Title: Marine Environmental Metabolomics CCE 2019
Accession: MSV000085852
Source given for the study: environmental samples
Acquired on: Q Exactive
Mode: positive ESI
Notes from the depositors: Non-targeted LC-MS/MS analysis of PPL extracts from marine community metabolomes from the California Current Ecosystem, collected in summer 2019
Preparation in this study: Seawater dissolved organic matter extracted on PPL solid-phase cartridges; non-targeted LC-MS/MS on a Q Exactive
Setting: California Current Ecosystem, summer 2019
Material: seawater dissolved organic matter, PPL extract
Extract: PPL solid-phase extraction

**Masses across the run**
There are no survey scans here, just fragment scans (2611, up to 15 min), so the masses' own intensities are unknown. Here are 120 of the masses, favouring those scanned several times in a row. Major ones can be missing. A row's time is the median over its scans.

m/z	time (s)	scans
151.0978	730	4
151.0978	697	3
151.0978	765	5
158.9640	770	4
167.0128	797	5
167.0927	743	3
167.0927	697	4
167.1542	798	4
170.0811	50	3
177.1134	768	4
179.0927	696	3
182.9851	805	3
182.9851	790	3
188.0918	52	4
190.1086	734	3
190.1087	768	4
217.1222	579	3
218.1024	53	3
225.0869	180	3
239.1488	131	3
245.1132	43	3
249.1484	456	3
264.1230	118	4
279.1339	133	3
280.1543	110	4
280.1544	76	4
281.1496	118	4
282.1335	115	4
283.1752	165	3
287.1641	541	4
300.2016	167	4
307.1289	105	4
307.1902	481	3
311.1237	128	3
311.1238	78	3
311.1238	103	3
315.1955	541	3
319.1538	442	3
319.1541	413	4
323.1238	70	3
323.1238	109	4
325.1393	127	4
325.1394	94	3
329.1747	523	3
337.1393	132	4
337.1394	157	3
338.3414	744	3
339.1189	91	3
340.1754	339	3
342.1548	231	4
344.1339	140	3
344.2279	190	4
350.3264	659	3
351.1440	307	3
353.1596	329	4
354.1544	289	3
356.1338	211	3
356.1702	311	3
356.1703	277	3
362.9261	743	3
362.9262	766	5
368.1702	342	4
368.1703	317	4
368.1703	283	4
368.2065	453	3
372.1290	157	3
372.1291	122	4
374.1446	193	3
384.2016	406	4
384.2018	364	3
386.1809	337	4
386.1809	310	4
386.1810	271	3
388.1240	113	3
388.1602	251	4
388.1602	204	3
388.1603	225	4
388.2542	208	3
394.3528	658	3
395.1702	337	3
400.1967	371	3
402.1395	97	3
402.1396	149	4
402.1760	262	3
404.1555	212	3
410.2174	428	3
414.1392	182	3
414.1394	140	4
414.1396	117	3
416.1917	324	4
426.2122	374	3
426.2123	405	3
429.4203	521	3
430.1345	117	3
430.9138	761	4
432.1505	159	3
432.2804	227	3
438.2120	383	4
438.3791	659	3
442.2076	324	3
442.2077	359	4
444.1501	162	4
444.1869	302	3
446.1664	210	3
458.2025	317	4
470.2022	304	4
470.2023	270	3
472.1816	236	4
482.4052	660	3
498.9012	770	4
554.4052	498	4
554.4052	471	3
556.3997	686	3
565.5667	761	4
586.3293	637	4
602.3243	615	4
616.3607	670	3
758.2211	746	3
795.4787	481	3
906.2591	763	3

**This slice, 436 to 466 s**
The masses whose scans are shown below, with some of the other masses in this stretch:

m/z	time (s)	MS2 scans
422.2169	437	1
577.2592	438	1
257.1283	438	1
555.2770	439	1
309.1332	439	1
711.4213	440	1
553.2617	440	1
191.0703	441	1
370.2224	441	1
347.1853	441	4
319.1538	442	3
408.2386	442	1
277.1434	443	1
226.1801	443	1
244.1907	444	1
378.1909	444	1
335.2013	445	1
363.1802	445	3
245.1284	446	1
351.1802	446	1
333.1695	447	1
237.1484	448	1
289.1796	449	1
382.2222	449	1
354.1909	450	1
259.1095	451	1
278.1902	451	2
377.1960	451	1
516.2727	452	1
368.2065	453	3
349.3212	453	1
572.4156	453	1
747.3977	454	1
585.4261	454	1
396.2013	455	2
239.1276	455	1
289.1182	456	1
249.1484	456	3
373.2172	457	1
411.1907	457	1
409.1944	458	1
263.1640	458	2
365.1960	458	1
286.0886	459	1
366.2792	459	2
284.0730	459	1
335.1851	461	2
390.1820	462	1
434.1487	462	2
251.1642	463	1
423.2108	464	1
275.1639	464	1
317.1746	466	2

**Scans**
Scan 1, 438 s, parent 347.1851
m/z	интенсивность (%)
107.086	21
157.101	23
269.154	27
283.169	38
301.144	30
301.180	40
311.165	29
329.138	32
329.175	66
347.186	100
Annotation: Ion formula C20H27O5+; adduct and structure open. (p = 1.00).
Peaks:
  347.186 = C20H27O5+ precursor
  329.175 = C20H25O4+ (loss of H2O)
  311.165 = C20H23O3+ (loss of 2 H2O)
  301.180 = C19H25O3+ (loss of CH2O2)
  301.144 = C18H21O4+ (loss of C2H6O)
  283.169 = C19H23O2+ (loss of CH2O2 + H2O)
  269.154 = C18H21O2+ (loss of C2H6O3)
  157.101 = C12H13+
  107.086 = C8H11+

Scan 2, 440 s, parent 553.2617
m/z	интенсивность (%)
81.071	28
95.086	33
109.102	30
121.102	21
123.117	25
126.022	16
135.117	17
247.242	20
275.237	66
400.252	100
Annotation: Small ions: 135.117 C10H15+, 123.117 C9H15+, 121.102 C9H13+, 109.102 C8H13+, 95.086 C7H11+, 81.071 C6H9+.

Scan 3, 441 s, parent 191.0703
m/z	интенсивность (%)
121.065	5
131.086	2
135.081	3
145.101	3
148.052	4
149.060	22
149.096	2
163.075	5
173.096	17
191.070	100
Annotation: Ion formula C11H11O3+; adduct and structure open. (p = 1.00).
Peaks:
  191.070 = C11H11O3+ precursor
  163.075 = C10H11O2+ (loss of CO)
  149.060 = C9H9O2+ (loss of C2H2O)
  148.052 = C9H8O2+•
  135.081 = C9H11O+ (loss of C2O2)
  121.065 = C8H9O+ (loss of C3H2O2)

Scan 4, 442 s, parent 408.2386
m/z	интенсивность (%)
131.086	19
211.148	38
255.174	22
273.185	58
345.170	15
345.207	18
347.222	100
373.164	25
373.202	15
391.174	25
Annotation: C22H34NO6+; most likely C22H30O6 as [M+NH4]+. No structure assigned. (p = 0.98).
Peaks:
  373.202 = C22H29O5+ (loss of H2O + NH3)
  347.222 = C21H31O4+ (loss of CH3NO2)
  345.207 = C21H29O4+ (loss of CH5NO2)
  273.185 = C18H25O2+
  255.174 = C18H23O+
  211.148 = C16H19+
  131.086 = C10H11+

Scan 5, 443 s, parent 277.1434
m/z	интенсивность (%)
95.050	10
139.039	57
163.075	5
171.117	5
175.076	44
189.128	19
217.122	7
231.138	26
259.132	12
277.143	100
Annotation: Ion formula C16H21O4+; adduct and structure open. (p = 1.00).
Peaks:
  277.143 = C16H21O4+ precursor
  231.138 = C15H19O2+ (loss of CH2O2)
  217.122 = C14H17O2+ (loss of C2H4O2)
  189.128 = C13H17O+ (loss of C3H4O3)
  175.076 = C11H11O2+
  171.117 = C13H15+
  163.075 = C10H11O2+
  139.039 = C7H7O3+
  95.050 = C6H7O+

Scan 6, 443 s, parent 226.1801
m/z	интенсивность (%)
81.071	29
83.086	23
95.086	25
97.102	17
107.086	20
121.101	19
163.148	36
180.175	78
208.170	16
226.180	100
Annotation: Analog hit: Brassylic acid | O=C(O)CCCCCCCCCCCC(=O)O | [M+H-H2O]+ | delta -0.9840 | +HN -O. (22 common, 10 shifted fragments) That gives C13H24NO2+. Suggests O replaced by NH (such as acid to amide). Treat the relationship as a lead only.
Peaks:
  226.180 = C13H24NO2+ precursor
  208.170 = C13H22NO+ (loss of H2O)
  180.175 = C12H22N+ (loss of CH2O2)
  163.148 = C12H19+ (loss of CH5NO2)
  121.101 = C9H13+
  107.086 = C8H11+
  97.102 = C7H13+
  95.086 = C7H11+
  83.086 = C6H11+
  81.071 = C6H9+

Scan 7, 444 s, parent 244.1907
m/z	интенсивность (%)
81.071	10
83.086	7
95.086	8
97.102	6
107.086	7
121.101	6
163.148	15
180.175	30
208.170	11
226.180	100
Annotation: C13H26NO3+; most likely C13H25NO3 as [M+H]+. No structure assigned. (p = 0.99).
Peaks:
  226.180 = C13H24NO2+ (loss of H2O)
  208.170 = C13H22NO+ (loss of 2 H2O)
  180.175 = C12H22N+ (loss of CH2O2 + H2O)
  163.148 = C12H19+
  121.101 = C9H13+
  107.086 = C8H11+
  97.102 = C7H13+
  95.086 = C7H11+
  83.086 = C6H11+
  81.071 = C6H9+
Candidates for C13H25NO3 [M+H]+, with the chance of each:
  13-amino-13-oxotridecanoic acid, NC(=O)CCCCCCCCCCCC(=O)O (in silico), p=0.21
  not listed, p=0.79

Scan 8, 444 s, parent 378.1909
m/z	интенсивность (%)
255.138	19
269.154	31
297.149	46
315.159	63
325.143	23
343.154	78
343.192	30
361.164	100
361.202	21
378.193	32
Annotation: C20H28NO6+; most likely C20H24O6 as [M+NH4]+. No structure assigned. (p = 0.98).
Peaks:
  378.193 = C20H28NO6+ precursor
  343.154 = C20H23O5+ (loss of H2O + NH3)
  297.149 = C19H21O3+
  269.154 = C18H21O2+
  255.138 = C17H19O2+

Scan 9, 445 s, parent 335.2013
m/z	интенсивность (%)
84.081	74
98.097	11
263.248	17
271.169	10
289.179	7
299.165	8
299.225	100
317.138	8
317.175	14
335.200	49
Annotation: Neutral losses: HCl to 299.225. Small ions: 98.097 C6H12N+, 84.081 C5H10N+. Often a marker: 84.081 (lysine or pipecolate immonium); isomers are possible.

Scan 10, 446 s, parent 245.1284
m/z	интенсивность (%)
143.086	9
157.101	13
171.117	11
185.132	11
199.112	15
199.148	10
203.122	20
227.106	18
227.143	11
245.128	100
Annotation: Best ion formula, uncertain: C14H17N2O2+. (p = 0.75).
Peaks:
  245.128 = C14H17N2O2+ precursor
  171.117 = C13H15+ (loss of CH2N2O2)
  157.101 = C12H13+ (loss of C2H4N2O2)
  143.086 = C11H11+

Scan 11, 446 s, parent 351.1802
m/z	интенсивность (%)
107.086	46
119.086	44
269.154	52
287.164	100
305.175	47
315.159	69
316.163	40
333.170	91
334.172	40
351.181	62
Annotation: C19H27O6+; most likely C19H26O6 as [M+H]+. No structure assigned. (p = 0.86).
Peaks:
  351.181 = C19H27O6+ precursor
  333.170 = C19H25O5+ (loss of H2O)
  315.159 = C19H23O4+ (loss of 2 H2O)
  287.164 = C18H23O3+ (loss of CH2O2 + H2O)
  269.154 = C18H21O2+
  119.086 = C9H11+
  107.086 = C8H11+

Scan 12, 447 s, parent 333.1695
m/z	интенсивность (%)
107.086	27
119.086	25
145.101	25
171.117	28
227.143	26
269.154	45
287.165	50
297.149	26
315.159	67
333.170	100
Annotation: Ion formula C19H25O5+; adduct and structure open. (p = 1.00).
Peaks:
  333.170 = C19H25O5+ precursor
  315.159 = C19H23O4+ (loss of H2O)
  297.149 = C19H21O3+ (loss of 2 H2O)
  287.165 = C18H23O3+ (loss of CH2O2)
  269.154 = C18H21O2+ (loss of CH2O2 + H2O)
  227.143 = C16H19O+
  171.117 = C13H15+
  119.086 = C9H11+
  107.086 = C8H11+

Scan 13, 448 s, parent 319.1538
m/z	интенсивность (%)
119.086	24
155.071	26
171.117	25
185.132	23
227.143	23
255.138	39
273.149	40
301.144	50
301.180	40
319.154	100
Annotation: Ion formula C18H23O5+; adduct and structure open. Possibly formed in the source. (p = 1.00).
Peaks:
  319.154 = C18H23O5+ precursor
  301.144 = C18H21O4+ (loss of H2O)
  273.149 = C17H21O3+ (loss of CH2O2)
  255.138 = C17H19O2+ (loss of CH2O2 + H2O)
  227.143 = C16H19O+ (loss of C2H4O4)
  185.132 = C14H17+
  171.117 = C13H15+
  155.071 = C8H11O3+
  119.086 = C9H11+

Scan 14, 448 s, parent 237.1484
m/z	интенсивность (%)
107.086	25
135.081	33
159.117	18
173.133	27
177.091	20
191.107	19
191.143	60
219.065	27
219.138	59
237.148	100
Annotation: C14H21O3+; most likely C14H20O3 as [M+H]+. No structure assigned. (p = 0.80).
Peaks:
  237.148 = C14H21O3+ precursor
  219.138 = C14H19O2+ (loss of H2O)
  191.143 = C13H19O+ (loss of CH2O2)
  191.107 = C12H15O2+ (loss of C2H6O)
  177.091 = C11H13O2+ (loss of C3H8O)
  173.133 = C13H17+ (loss of CH2O2 + H2O)
  159.117 = C12H15+ (loss of C2H6O3)
  135.081 = C9H11O+
  107.086 = C8H11+

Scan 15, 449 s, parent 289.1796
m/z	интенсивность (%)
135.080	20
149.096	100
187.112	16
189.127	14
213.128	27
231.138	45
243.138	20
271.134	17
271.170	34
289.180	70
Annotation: Ion formula C18H25O3+; adduct and structure open. (p = 1.00).
Peaks:
  289.180 = C18H25O3+ precursor
  271.170 = C18H23O2+ (loss of H2O)
  243.138 = C16H19O2+ (loss of C2H6O)
  231.138 = C15H19O2+ (loss of C3H6O)
  213.128 = C15H17O+ (loss of C3H8O2)
  189.127 = C13H17O+
  187.112 = C13H15O+
  149.096 = C10H13O+
  135.080 = C9H11O+

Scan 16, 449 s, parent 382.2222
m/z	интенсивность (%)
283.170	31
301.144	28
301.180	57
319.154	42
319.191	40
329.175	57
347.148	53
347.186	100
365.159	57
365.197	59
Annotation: C20H32NO6+; most likely C20H28O6 as [M+NH4]+. No structure assigned. (p = 0.97).
Peaks:
  365.197 = C20H29O6+ (loss of NH3)
  347.186 = C20H27O5+ (loss of H2O + NH3)
  329.175 = C20H25O4+ (loss of 2 H2O + NH3)
  319.191 = C19H27O4+ (loss of CH5NO2)
  301.180 = C19H25O3+
  301.144 = C18H21O4+
  283.170 = C19H23O2+

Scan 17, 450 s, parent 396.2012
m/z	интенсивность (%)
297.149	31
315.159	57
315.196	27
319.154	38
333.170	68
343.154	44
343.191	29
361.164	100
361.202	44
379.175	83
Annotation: C20H30NO7+; most likely C20H26O7 as [M+NH4]+. No structure assigned. (p = 0.99).
Peaks:
  319.154 = C18H23O5+ (loss of C2H7NO2)
  315.159 = C19H23O4+
  297.149 = C19H21O3+

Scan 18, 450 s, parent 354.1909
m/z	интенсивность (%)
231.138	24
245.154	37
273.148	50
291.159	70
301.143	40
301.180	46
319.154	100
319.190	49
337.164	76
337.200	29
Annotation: C18H28NO6+; most likely C18H24O6 as [M+NH4]+. No structure assigned. (p = 0.96).
Peaks:
  291.159 = C17H23O4+ (loss of CH5NO2)
  245.154 = C16H21O2+
  231.138 = C15H19O2+

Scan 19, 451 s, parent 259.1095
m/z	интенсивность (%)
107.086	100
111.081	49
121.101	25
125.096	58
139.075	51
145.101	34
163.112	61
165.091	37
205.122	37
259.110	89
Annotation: Best ion formula, uncertain: C14H20KO2+. This ion alone may not settle the call. (p = 0.65).
Peaks:
  259.110 = C14H20KO2+ precursor
  205.122 = C13H17O2+ (loss of CH3K)
  165.091 = C10H13O2+ (loss of C4H7K)
  163.112 = C11H15O+ (loss of C3H5KO)
  139.075 = C8H11O2+
  125.096 = C8H13O+
  121.101 = C9H13+
  111.081 = C7H11O+
  107.086 = C8H11+

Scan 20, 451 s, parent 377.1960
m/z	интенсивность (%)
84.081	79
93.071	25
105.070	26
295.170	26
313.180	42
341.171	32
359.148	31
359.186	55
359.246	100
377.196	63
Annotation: Neutral losses: H2O to 359.186, CH2O2 + H2O to 313.180. Small ions: 105.070 C8H9+, 93.071 C7H9+, 84.081 C5H10N+. Often a marker: 84.081 (lysine or pipecolate immonium); isomers are possible.

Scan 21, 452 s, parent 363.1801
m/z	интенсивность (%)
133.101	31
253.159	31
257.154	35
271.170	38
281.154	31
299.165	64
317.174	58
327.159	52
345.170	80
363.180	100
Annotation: C20H27O6+; most likely C20H26O6 as [M+H]+. No structure assigned. (p = 0.93).
Peaks:
  363.180 = C20H27O6+ precursor
  345.170 = C20H25O5+ (loss of H2O)
  299.165 = C19H23O3+ (loss of CH2O2 + H2O)
  281.154 = C19H21O2+
  271.170 = C18H23O2+ (loss of C2H4O4)
  257.154 = C17H21O2+
  253.159 = C18H21O+

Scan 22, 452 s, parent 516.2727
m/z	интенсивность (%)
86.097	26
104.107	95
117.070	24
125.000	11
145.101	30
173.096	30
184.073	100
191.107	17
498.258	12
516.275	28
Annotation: Best ion formula, uncertain: C25H43NO8P+. (p = 0.56).
Peaks:
  516.275 = C25H43NO8P+ precursor
  191.107 = C12H15O2+
  184.073 = C5H15NO4P+
  173.096 = C12H13O+
  125.000 = C2H6O4P+
  117.070 = C9H9+
  104.107 = C5H14NO+
  86.097 = C5H12N+

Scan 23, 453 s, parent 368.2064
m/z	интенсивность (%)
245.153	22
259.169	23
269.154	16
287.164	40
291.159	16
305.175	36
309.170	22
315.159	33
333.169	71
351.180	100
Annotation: C19H30NO6+; most likely C19H26O6 as [M+NH4]+. No structure assigned.

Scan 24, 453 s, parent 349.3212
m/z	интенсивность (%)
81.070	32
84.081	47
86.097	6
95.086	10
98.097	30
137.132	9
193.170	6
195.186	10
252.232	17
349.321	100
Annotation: Tentative formulas, best first: C22H41N2O+, score 0.69. The first would be C22H40N2O as [M+H]+. Under C22H41N2O+: assigned ions: 195.186 C12H23N2+, 193.170 C12H21N2+, 137.132 C10H17+, 98.097 C6H12N+, 95.086 C7H11+, 86.097 C5H12N+, 84.081 C5H10N+, 81.070 C6H9+.

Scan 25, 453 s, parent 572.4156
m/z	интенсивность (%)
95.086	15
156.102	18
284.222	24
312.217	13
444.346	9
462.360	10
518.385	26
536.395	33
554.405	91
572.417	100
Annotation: C31H58NO8+; most likely C31H57NO8 as [M+H]+. No structure assigned. (p = 0.81).
Peaks:
  572.417 = C31H58NO8+ precursor
  536.395 = C31H54NO6+ (loss of 2 H2O)
  518.385 = C31H52NO5+ (loss of 3 H2O)
  462.360 = C28H48NO4+
  284.222 = C16H30NO3+
  156.102 = C8H14NO2+
  95.086 = C7H11+

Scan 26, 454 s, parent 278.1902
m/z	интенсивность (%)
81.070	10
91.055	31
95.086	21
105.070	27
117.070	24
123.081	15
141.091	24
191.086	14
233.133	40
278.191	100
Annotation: Ion formula C20H24N+; adduct and structure open. (p = 1.00). Likely class: Dibenzocycloheptenes.
Peaks:
  278.191 = C20H24N+ precursor
  233.133 = C18H17+ (loss of C2H7N)
  191.086 = C15H11+ (loss of C5H13N)
  117.070 = C9H9+
  105.070 = C8H9+
  95.086 = C7H11+
  91.055 = C7H7+
  81.070 = C6H9+

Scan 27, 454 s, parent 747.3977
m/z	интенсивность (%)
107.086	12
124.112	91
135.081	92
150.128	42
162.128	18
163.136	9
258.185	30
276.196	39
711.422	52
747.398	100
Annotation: Small ions: 162.128 C11H16N+, 150.128 C10H16N+, 135.081 C9H11O+, 124.112 C8H14N+, 107.086 C8H11+.

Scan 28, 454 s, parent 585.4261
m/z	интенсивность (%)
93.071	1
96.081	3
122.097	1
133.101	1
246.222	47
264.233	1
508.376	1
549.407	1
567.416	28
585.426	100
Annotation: Ion formula C35H57N2O5+; adduct and structure open. (p = 0.99).
Peaks:
  585.426 = C35H57N2O5+ precursor
  567.416 = C35H55N2O4+ (loss of H2O)
  246.222 = C17H28N+
  96.081 = C6H10N+

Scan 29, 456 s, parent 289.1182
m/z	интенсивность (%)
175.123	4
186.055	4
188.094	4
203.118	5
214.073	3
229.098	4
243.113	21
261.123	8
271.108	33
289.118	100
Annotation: C15H17N2O4+; most likely C15H16N2O4 as [M+H]+. No structure assigned. (p = 0.97).
Peaks:
  289.118 = C15H17N2O4+ precursor
  271.108 = C15H15N2O3+ (loss of H2O)
  261.123 = C14H17N2O3+ (loss of CO)
  243.113 = C14H15N2O2+ (loss of CH2O2)
  229.098 = C13H13N2O2+ (loss of C2H4O2)
  203.118 = C12H15N2O+ (loss of C3H2O3)
  188.094 = C11H12N2O+•
  186.055 = C11H8NO2+
  175.123 = C11H15N2+

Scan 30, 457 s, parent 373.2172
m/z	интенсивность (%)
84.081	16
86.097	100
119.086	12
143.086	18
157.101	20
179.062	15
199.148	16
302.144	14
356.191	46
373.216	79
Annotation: Small ions: 157.101 C12H13+, 143.086 C11H11+, 119.086 C9H11+, 86.097 C5H12N+, 84.081 C5H10N+. Often a marker: 86.097 (leucine or isoleucine immonium), 84.081 (lysine or pipecolate immonium); isomers are possible.

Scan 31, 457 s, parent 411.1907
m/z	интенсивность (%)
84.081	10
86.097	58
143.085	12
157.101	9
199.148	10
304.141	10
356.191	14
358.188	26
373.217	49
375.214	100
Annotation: Neutral losses: HCl to 375.214. Small ions: 86.097 C5H12N+, 84.081 C5H10N+. Often a marker: 86.097 (leucine or isoleucine immonium); isomers are possible.

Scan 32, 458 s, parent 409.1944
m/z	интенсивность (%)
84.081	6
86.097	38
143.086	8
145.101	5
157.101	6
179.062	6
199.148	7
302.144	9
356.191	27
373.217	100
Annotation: Small ions: 157.101 C12H13+, 143.086 C11H11+, 86.097 C5H12N+, 84.081 C5H10N+. Often a marker: 86.097 (leucine or isoleucine immonium); isomers are possible.

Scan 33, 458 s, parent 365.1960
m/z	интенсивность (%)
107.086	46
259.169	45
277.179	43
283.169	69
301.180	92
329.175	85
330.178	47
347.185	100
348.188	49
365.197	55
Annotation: C20H29O6+; most likely C20H28O6 as [M+H]+. No structure assigned. (p = 0.82).
Peaks:
  365.197 = C20H29O6+ precursor
  347.185 = C20H27O5+ (loss of H2O)
  329.175 = C20H25O4+ (loss of 2 H2O)
  301.180 = C19H25O3+ (loss of CH2O2 + H2O)
  283.169 = C19H23O2+
  107.086 = C8H11+

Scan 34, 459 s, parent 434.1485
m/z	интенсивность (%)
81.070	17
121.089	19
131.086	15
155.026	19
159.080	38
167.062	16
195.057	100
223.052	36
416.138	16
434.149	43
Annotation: The ion is best explained as C17H18F2N9O3+.
Peaks:
  434.149 = C17H18F2N9O3+ precursor
  223.052 = C10H8FN2O3+
  195.057 = C9H8FN2O2+
  131.086 = C10H11+
  81.070 = C6H9+

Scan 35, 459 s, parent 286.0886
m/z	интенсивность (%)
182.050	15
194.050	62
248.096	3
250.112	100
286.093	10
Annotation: C11H17ClN5S+; most likely C11H16ClN5S as [M+H]+. No structure assigned. (p = 0.74).
Peaks:
  286.093 = C11H17ClN5S+ precursor
  250.112 = C11H16N5S+ (loss of HCl)

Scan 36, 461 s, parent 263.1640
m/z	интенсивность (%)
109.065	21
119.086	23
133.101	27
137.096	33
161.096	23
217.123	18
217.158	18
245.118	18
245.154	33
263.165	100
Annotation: Ion formula C16H23O3+; adduct and structure open. (p = 1.00).
Peaks:
  263.165 = C16H23O3+ precursor
  245.154 = C16H21O2+ (loss of H2O)
  217.158 = C15H21O+ (loss of CH2O2)
  217.123 = C14H17O2+ (loss of C2H6O)
  161.096 = C11H13O+
  137.096 = C9H13O+
  119.086 = C9H11+
  109.065 = C7H9O+

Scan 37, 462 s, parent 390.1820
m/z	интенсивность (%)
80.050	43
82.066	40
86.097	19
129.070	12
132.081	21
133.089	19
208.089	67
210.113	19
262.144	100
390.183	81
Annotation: Small ions: 132.081 C9H10N+, 129.070 C10H9+, 86.097 C5H12N+, 82.066 C5H8N+, 80.050 C5H6N+. Often a marker: 86.097 (leucine or isoleucine immonium); isomers are possible.

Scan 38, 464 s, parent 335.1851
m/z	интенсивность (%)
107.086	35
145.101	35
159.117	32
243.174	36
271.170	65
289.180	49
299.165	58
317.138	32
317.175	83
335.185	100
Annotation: Ion formula C19H27O5+; adduct and structure open. (p = 1.00).
Peaks:
  335.185 = C19H27O5+ precursor
  317.175 = C19H25O4+ (loss of H2O)
  299.165 = C19H23O3+ (loss of 2 H2O)
  289.180 = C18H25O3+ (loss of CH2O2)
  271.170 = C18H23O2+ (loss of CH2O2 + H2O)
  243.174 = C17H23O+ (loss of C2H4O4)
  159.117 = C12H15+
  107.086 = C8H11+

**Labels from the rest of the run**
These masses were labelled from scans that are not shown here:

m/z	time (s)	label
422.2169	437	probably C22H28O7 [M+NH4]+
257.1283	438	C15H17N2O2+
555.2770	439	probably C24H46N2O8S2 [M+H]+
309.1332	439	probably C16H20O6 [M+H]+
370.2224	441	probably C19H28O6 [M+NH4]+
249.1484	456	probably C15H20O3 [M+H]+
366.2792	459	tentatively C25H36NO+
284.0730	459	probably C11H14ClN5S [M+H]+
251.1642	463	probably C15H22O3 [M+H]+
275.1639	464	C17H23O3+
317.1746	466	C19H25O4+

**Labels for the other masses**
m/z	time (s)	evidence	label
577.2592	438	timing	probably [M+Na]+ of the molecule that gives 555.2770 (C24H46N2O8S2)
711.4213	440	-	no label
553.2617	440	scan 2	no label
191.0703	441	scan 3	C11H11O3+
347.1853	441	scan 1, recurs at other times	C20H27O5+ (perhaps background, or a peak's tail)
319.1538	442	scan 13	C18H23O5+
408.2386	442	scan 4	probably C22H30O6 [M+NH4]+
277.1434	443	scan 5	C16H21O4+
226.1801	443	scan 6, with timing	probably [M+H-H2O]+ of the molecule that gives 244.1907 (C13H25NO3)
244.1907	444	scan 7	probably C13H25NO3 [M+H]+
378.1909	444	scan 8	probably C20H24O6 [M+NH4]+
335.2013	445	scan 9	no label
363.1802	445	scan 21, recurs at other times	probably C20H26O6 [M+H]+ (perhaps background, or a peak's tail)
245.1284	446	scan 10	tentatively C14H17N2O2+
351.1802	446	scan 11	probably C19H26O6 [M+H]+
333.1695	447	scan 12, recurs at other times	C19H25O5+ (perhaps background, or a peak's tail)
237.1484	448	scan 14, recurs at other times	probably C14H20O3 [M+H]+ (perhaps background, or a peak's tail)
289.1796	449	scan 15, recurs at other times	C18H25O3+ (perhaps background, or a peak's tail)
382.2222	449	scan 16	probably C20H28O6 [M+NH4]+
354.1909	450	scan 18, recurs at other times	probably C18H24O6 [M+NH4]+ (perhaps background, or a peak's tail)
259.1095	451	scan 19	tentatively C14H20KO2+
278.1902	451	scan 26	C20H24N+
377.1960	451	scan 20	no label
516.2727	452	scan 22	tentatively C25H43NO8P+
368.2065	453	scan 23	probably C19H26O6 [M+NH4]+
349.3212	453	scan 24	no label
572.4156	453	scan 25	probably C31H57NO8 [M+H]+
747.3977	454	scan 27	no label
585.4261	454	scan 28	C35H57N2O5+
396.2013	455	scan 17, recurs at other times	probably C20H26O7 [M+NH4]+ (perhaps background, or a peak's tail)
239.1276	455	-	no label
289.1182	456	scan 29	probably C15H16N2O4 [M+H]+
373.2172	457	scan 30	no label
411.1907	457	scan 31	no label
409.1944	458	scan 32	no label
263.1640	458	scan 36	C16H23O3+
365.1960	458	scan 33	probably C20H28O6 [M+H]+
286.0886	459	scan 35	probably C11H16ClN5S [M+H]+
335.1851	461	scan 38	C19H27O5+
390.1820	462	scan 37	no label
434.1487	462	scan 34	C17H18F2N9O3+
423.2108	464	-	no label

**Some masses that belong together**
- At 439 s, 2 masses probably come from one molecule, C24H46N2O8S2: 555.2770 [M+H]+ and 577.2592 [M+Na]+.
- At 444 s, 2 masses probably come from one molecule, C13H25NO3: 244.1907 [M+H]+ and 226.1801 [M+H-H2O]+.